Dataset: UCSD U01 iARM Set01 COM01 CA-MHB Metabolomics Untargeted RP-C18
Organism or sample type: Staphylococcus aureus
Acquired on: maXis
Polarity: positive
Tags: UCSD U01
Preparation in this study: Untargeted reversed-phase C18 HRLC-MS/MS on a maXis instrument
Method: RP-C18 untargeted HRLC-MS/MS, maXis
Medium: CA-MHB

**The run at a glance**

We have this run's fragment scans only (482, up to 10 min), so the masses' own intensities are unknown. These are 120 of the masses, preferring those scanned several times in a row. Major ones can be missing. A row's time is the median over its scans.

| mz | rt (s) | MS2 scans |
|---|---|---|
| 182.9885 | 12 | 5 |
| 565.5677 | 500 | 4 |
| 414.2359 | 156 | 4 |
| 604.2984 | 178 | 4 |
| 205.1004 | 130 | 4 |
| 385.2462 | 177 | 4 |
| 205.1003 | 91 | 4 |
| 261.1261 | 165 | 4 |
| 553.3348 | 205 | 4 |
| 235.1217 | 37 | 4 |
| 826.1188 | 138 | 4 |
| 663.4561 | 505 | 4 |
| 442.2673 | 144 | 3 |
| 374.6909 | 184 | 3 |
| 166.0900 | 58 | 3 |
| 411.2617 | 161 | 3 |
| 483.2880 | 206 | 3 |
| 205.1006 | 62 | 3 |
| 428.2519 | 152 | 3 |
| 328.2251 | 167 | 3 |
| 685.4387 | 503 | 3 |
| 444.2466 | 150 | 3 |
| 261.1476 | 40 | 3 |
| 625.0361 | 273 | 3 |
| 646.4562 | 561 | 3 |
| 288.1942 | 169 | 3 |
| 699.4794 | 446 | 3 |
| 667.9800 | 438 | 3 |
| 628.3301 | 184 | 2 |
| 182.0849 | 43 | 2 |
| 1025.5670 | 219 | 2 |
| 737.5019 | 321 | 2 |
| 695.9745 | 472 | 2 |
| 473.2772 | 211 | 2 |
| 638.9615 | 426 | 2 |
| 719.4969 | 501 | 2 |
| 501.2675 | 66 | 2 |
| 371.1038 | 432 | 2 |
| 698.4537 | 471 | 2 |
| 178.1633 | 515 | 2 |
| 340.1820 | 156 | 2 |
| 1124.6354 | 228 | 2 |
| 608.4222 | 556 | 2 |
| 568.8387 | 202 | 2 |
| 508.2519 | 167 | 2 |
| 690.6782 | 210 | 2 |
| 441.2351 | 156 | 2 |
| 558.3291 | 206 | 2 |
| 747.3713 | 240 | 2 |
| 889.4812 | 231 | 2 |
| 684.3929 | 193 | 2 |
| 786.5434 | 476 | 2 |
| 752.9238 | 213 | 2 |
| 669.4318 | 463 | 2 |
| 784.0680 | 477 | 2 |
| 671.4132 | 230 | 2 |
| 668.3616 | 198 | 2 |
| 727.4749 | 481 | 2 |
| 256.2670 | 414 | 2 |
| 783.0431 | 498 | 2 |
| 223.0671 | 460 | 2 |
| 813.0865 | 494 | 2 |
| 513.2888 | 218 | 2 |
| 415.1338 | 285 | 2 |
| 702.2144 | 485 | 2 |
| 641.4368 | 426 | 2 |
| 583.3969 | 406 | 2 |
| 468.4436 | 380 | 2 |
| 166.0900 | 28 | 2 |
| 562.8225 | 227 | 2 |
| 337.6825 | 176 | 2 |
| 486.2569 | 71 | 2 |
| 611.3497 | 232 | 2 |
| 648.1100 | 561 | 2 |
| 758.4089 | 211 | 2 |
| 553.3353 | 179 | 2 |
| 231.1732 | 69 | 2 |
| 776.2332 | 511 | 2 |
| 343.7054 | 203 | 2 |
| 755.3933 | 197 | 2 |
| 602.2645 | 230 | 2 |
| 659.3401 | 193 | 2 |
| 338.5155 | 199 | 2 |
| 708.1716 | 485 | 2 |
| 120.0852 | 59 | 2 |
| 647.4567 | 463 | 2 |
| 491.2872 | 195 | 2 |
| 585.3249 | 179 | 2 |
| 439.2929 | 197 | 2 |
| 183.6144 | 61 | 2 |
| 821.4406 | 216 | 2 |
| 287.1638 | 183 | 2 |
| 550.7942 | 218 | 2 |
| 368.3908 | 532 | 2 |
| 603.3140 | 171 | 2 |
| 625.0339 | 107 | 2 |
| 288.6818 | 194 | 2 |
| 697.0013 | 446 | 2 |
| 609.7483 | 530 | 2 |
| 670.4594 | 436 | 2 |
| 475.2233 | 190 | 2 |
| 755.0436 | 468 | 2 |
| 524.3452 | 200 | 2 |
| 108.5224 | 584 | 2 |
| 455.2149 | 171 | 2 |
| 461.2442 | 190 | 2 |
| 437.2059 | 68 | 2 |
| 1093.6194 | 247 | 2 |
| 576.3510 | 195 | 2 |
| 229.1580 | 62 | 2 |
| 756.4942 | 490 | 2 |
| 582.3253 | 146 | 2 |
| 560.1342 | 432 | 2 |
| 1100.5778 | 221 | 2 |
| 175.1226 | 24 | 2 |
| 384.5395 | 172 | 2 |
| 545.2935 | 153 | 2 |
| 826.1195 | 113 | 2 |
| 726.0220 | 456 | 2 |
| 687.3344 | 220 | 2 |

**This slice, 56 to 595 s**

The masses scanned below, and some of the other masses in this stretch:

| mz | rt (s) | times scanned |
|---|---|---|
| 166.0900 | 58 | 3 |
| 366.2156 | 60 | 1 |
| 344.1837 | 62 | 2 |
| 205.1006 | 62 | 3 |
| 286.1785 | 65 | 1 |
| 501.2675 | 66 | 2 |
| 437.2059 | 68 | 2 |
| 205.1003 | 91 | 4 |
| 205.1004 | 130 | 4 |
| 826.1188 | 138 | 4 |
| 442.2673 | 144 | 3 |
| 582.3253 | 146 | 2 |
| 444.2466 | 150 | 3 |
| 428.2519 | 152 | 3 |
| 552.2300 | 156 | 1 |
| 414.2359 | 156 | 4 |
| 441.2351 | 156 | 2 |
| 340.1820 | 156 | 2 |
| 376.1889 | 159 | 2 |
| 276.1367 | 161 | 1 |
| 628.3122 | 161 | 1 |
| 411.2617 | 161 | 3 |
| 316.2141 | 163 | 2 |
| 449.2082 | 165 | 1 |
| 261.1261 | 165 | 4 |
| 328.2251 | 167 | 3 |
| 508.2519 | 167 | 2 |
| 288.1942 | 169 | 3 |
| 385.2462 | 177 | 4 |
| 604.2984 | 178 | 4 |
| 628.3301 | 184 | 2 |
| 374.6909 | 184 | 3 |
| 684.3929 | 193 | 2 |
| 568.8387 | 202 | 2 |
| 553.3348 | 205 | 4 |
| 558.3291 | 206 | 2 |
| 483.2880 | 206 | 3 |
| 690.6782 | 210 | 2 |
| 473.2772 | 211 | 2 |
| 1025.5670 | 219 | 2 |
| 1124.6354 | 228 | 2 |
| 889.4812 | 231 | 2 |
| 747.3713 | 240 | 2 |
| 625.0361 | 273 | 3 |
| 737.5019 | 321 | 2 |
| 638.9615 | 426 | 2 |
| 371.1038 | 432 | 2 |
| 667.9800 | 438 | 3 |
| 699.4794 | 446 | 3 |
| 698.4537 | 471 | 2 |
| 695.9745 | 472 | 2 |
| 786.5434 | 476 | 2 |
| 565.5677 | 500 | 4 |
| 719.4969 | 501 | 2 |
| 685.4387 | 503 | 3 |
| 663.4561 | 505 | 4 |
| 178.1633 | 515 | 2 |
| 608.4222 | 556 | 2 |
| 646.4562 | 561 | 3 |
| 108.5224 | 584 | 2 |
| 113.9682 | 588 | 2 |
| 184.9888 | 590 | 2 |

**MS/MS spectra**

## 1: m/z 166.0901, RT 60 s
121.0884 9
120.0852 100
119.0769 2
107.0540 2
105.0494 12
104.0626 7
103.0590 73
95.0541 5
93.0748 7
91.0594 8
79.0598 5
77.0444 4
Mass differences fit CH2O2 to 120.0852. Ranked ion formulas (unconfirmed): C6H16NO2S+ 0.53. Top candidate: [M+H]+ of C6H15NO2S. Under C6H16NO2S+: fragments: 120.0852 C5H14NS+, 103.0590 C5H11S+. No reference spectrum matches.

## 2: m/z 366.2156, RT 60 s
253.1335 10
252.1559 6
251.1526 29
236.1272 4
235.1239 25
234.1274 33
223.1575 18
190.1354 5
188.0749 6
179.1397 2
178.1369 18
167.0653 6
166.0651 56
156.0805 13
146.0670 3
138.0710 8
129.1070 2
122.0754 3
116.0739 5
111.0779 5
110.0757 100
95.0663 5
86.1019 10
C17H28N5O4+; most likely C17H27N5O4 as [M+H]+. No structure assigned.

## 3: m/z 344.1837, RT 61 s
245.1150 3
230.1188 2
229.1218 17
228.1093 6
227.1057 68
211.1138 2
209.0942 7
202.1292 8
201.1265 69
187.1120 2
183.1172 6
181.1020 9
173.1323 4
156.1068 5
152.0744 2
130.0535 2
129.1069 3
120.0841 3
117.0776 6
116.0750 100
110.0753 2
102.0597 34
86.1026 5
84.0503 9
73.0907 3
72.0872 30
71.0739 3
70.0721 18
Ion formula probably C15H26N3O6+. Some main peaks are unassigned, so the spectrum may be mixed.

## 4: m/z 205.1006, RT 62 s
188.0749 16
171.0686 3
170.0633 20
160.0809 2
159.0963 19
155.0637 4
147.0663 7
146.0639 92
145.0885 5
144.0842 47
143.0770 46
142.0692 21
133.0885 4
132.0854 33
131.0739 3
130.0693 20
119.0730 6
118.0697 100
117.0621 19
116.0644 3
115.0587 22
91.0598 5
C11H13N2O2+; most likely C11H12N2O2 as [M+H]+. No structure assigned. Some main peaks are unassigned, so the spectrum may be mixed.

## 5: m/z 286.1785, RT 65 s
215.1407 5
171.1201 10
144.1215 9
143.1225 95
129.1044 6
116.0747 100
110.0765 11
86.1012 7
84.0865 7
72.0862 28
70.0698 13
C13H24N3O4+; most likely C13H23N3O4 as [M+H]+. No structure assigned. Some main peaks are unassigned, so the spectrum may be mixed.

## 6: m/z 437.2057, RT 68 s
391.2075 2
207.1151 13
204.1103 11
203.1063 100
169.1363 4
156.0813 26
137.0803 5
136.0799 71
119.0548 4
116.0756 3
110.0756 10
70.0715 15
C20H29N4O7+; most likely C20H28N4O7 as [M+H]+. No structure assigned. Estimated probability 0.87. Likely class: Polypeptides. A better scan would help confirm this.
Chance of each structure for C20H28N4O7 [M+H]+: CC(NC(=O)C(N)Cc1ccc(O)cc1)C(=O)N1CCCC1C(=O)NC(CO)C(=O)O (in silico), p=0.12; CC(N)C(=O)NC(Cc1ccc(O)cc1)C(=O)N1CCCC1C(=O)NC(CO)C(=O)O (in silico), p=0.03; none of these, p=0.85
Assigned peaks: 156.0813: C11H10N+; 203.1063: C13H15O2+

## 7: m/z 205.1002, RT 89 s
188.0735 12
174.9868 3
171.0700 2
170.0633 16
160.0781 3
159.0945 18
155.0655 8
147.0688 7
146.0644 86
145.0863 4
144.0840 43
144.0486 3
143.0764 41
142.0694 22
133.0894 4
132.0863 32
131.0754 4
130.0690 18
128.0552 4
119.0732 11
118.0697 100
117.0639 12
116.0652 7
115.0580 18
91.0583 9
C11H13N2O2+; most likely C11H12N2O2 as [M+H]+. No structure assigned. Some main peaks are unassigned, so the spectrum may be mixed.

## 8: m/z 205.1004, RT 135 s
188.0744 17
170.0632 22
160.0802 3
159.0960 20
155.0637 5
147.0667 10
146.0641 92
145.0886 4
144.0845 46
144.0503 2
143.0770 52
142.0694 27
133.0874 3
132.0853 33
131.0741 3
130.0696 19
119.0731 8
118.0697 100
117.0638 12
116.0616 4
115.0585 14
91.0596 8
C11H13N2O2+; most likely C11H12N2O2 as [M+H]+. No structure assigned. Some main peaks are unassigned, so the spectrum may be mixed.

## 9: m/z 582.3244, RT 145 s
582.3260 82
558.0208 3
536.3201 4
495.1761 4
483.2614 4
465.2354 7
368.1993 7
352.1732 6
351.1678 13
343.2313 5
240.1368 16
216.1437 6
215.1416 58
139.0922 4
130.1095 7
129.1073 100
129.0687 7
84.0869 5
C26H44N7O8+; most likely C26H43N7O8 as [M+H]+. No structure assigned.

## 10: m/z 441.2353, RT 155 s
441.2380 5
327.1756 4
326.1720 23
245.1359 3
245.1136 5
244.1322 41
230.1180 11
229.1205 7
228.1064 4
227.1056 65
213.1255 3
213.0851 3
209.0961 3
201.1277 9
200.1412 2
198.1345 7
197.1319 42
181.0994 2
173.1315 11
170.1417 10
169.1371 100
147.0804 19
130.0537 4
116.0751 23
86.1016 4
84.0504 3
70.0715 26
C20H33N4O7+; most likely C20H32N4O7 as [M+H]+. No structure assigned. Estimated probability 0.91. Likely class: Polypeptides. A better scan would help confirm this.
Chance of each structure for C20H32N4O7 [M+H]+: CC(C)C(NC(=O)C1CCCN1)C(=O)NC(CCC(=O)O)C(=O)N1CCCC1C(=O)O (in silico), p=0.20; none of these, p=0.80
Assigned peaks: 147.0804: C10H11O+; 173.1315: C13H17+; 197.1319: C15H17+; 201.1277: C14H17O+; 230.1180: C14H16NO2+; 245.1136: C10H17N2O5+; 326.1720: C15H24N3O5+; 441.2380: C20H33N4O7+ (precursor)

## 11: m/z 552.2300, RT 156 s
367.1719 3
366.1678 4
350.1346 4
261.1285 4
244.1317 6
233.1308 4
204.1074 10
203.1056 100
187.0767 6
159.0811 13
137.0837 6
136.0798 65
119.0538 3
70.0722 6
[M+H]+ of C24H33N5O10; a weak lead is CC(NC(=O)C(N)CC(=O)O)C(=O)NC(Cc1ccc(O)cc1)C(=O)N1CCCC1C(=O)NC(CO)C(=O)O or something close to it. Estimated probability 0.55.
Assigned peaks: 159.0811: C11H11O+; 187.0767: C12H11O2+

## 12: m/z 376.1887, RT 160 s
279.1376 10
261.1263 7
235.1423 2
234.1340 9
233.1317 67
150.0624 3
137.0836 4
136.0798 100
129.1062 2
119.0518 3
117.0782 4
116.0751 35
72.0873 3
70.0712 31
Composition C19H26N3O5+; not identified further. A better scan would help confirm this. Some main peaks are unassigned, so the spectrum may be mixed.

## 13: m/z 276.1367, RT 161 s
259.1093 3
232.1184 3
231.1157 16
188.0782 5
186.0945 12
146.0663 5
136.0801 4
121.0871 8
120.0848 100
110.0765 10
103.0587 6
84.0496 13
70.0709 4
Mass differences fit CH3NO to 231.1157. Ranked ion formulas (unconfirmed): C11H22N3O3S+ 0.36. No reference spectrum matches.

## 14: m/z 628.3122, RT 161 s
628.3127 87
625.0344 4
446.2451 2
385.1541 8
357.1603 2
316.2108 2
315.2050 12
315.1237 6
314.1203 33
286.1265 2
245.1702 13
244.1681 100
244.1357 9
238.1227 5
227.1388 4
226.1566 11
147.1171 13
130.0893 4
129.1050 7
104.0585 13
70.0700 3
C27H46N7O8S+; most likely C27H45N7O8S as [M+H]+. No structure assigned. Estimated probability 0.88.
Chance of each structure for C27H45N7O8S [M+H]+: CSCCC(NC(=O)C(C)NC(=O)C1CCC(=O)N1)C(=O)NC(C)C(=O)N1CCCC1C(=O)NC(CCCCN)C(=O)O (in silico), p=0.19; none of these, p=0.81
Assigned peaks: 147.1171: C11H15+; 385.1541: C16H25N4O5S+; 628.3127: C27H46N7O8S+ (precursor)

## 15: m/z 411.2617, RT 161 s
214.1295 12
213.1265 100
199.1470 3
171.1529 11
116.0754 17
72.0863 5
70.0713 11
[M+H]+ of C20H34N4O5; a weak lead is CC(C)C(N)C(=O)NC(C(=O)N1CCCC1C(=O)N1CCCC1C(=O)O)C(C)C or something close to it. Estimated probability 0.65. Likely class: Polypeptides. A better scan would help confirm this.
Assigned peaks: 213.1265: C15H17O+

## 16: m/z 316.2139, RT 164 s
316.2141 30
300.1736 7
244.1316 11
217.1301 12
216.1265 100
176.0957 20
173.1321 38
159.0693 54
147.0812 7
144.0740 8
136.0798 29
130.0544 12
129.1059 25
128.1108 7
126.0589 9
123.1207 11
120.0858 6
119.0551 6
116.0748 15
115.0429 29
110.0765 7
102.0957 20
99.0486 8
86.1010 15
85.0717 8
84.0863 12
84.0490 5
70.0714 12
Ion formula probably C16H30NO5+. A better scan would help confirm this. Some main peaks are unassigned, so the spectrum may be mixed.

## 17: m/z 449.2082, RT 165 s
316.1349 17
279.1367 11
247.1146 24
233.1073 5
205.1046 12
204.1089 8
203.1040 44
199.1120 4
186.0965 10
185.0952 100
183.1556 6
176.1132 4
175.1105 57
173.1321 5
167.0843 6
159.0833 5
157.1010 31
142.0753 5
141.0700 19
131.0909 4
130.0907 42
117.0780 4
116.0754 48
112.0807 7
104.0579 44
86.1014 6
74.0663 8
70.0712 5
[M+H]+ of C18H32N4O7S; a weak lead is CSCCC(NC(=O)C(NC(=O)C(N)C(C)O)C(C)O)C(=O)N1CCCC1C(=O)O or something close to it. Estimated probability 0.70. Likely class: Carboxylic acids and derivatives.
Assigned peaks: 141.0700: C11H9+; 157.1010: C12H13+; 159.0833: C8H15OS+; 173.1321: C13H17+; 185.0952: C13H13O+; 199.1120: C14H15O+; 203.1040: C8H15N2O4+; 205.1046: C13H17S+; 247.1146: C15H19OS+; 279.1367: C11H23N2O4S+

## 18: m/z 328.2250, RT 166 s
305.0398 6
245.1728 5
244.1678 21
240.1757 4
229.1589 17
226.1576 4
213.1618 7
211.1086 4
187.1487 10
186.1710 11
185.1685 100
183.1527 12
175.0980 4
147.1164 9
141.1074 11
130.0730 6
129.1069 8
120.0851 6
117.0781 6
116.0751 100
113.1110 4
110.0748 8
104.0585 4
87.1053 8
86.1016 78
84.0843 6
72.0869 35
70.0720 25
Ion formula probably C16H30N3O4+. Some main peaks are unassigned, so the spectrum may be mixed.

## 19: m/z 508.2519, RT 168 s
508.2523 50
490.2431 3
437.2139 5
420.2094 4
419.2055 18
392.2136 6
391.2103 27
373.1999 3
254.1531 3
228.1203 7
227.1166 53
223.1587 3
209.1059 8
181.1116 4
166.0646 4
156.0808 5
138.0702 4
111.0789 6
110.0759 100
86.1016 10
C22H34N7O7+; most likely C22H33N7O7 as [M+H]+. No structure assigned.

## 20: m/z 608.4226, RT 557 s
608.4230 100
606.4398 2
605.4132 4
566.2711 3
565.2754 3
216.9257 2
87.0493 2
Ion formula probably C36H60NNaO3P+. This ion alone may not settle the call.

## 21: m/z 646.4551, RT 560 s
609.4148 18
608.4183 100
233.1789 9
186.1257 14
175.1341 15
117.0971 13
Ranked ion formulas (unconfirmed): C34H64NO10+ 0.09. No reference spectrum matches.

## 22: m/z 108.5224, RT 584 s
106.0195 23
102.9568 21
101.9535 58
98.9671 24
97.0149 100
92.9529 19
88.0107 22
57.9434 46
Likely inorganic or metal-containing ion. A better scan would help confirm this. Estimated probability 0.78.

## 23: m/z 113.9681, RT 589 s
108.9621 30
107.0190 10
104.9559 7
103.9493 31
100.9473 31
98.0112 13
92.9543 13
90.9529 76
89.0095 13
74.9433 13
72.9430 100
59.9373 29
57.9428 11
Likely inorganic or metal-containing ion. Estimated probability 0.80.

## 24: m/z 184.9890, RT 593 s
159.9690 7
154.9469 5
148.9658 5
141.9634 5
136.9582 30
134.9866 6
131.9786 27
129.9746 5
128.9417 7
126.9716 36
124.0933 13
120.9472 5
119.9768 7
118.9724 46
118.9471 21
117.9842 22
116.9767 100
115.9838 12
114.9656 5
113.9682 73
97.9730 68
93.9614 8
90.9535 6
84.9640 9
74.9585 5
Likely inorganic or metal-containing ion. Estimated probability 0.80.

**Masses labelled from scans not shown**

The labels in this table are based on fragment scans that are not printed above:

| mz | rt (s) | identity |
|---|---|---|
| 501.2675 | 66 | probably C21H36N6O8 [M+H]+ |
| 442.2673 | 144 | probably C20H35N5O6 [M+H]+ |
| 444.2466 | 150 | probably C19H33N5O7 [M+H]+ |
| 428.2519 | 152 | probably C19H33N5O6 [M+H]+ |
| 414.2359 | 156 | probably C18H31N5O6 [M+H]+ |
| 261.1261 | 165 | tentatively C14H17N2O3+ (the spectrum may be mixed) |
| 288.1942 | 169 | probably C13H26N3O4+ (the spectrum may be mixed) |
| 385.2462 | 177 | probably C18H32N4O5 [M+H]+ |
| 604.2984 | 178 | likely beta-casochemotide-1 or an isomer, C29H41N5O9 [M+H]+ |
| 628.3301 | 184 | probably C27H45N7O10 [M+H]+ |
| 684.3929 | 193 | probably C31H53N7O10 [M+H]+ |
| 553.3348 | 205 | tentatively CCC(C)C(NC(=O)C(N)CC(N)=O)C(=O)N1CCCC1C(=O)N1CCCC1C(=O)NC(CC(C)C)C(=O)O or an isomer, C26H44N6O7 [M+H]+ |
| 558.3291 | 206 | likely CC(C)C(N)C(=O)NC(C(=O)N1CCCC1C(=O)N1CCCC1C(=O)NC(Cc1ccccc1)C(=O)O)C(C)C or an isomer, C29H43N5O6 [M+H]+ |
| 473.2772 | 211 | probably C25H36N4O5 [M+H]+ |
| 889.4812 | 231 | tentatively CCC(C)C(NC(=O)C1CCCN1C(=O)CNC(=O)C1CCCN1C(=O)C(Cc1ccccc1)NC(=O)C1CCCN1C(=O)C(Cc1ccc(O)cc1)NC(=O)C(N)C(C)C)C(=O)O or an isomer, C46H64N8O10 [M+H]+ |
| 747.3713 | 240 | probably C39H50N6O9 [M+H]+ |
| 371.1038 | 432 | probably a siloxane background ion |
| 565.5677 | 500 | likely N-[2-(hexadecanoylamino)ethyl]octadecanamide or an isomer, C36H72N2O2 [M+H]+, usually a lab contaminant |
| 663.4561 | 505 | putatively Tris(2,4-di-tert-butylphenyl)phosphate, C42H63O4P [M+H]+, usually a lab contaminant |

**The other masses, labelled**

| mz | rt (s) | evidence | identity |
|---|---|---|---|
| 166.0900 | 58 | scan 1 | unassigned |
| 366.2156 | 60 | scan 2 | probably C17H27N5O4 [M+H]+ |
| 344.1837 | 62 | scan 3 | tentatively C15H26N3O6+ (the spectrum may be mixed) |
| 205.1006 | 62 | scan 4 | probably C11H12N2O2 [M+H]+ (the spectrum may be mixed) |
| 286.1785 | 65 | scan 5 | probably C13H23N3O4 [M+H]+ (the spectrum may be mixed) |
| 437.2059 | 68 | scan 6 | probably C20H28N4O7 [M+H]+ |
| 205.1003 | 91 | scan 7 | probably C11H12N2O2 [M+H]+ (the spectrum may be mixed) |
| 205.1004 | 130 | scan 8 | probably C11H12N2O2 [M+H]+ (the spectrum may be mixed) |
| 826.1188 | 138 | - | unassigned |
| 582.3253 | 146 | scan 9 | probably C26H43N7O8 [M+H]+ |
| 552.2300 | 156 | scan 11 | tentatively CC(NC(=O)C(N)CC(=O)O)C(=O)NC(Cc1ccc(O)cc1)C(=O)N1CCCC1C(=O)NC(CO)C(=O)O or an isomer, C24H33N5O10 [M+H]+ |
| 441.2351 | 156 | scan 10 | probably C20H32N4O7 [M+H]+ |
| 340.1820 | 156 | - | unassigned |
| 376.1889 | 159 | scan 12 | probably C19H26N3O5+ (the spectrum may be mixed) |
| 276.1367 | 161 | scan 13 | unassigned |
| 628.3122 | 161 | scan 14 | probably C27H45N7O8S [M+H]+ |
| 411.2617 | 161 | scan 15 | tentatively CC(C)C(N)C(=O)NC(C(=O)N1CCCC1C(=O)N1CCCC1C(=O)O)C(C)C or an isomer, C20H34N4O5 [M+H]+ |
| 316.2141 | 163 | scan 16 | tentatively C16H30NO5+ (the spectrum may be mixed) |
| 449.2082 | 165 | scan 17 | tentatively CSCCC(NC(=O)C(NC(=O)C(N)C(C)O)C(C)O)C(=O)N1CCCC1C(=O)O or an isomer, C18H32N4O7S [M+H]+ |
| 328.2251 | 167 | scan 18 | tentatively C16H30N3O4+ (the spectrum may be mixed) |
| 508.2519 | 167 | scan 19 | probably C22H33N7O7 [M+H]+ |
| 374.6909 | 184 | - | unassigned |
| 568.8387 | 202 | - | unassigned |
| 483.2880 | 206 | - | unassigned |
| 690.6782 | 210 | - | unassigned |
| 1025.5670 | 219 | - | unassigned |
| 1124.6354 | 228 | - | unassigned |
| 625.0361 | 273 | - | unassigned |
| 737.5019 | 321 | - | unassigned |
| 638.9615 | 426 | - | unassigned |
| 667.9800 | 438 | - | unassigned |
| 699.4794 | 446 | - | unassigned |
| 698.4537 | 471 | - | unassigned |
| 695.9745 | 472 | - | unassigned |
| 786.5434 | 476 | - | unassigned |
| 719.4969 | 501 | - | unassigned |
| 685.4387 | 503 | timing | probably [M+Na]+ of the molecule that gives 663.4561 (putatively Tris(2,4-di-tert-butylphenyl)phosphate), usually a lab contaminant |
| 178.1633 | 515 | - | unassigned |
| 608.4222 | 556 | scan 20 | tentatively C36H60NNaO3P+ |
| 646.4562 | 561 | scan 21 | unassigned |
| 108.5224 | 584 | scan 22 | probably an inorganic or metal-containing ion |
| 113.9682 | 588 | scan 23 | probably an inorganic or metal-containing ion |
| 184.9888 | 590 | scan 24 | probably an inorganic or metal-containing ion |

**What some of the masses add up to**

- At 505 s, 2 masses probably come from one molecule, putatively Tris(2,4-di-tert-butylphenyl)phosphate (C42H63O4P), usually a lab contaminant: 663.4561 [M+H]+ and 685.4387 [M+Na]+.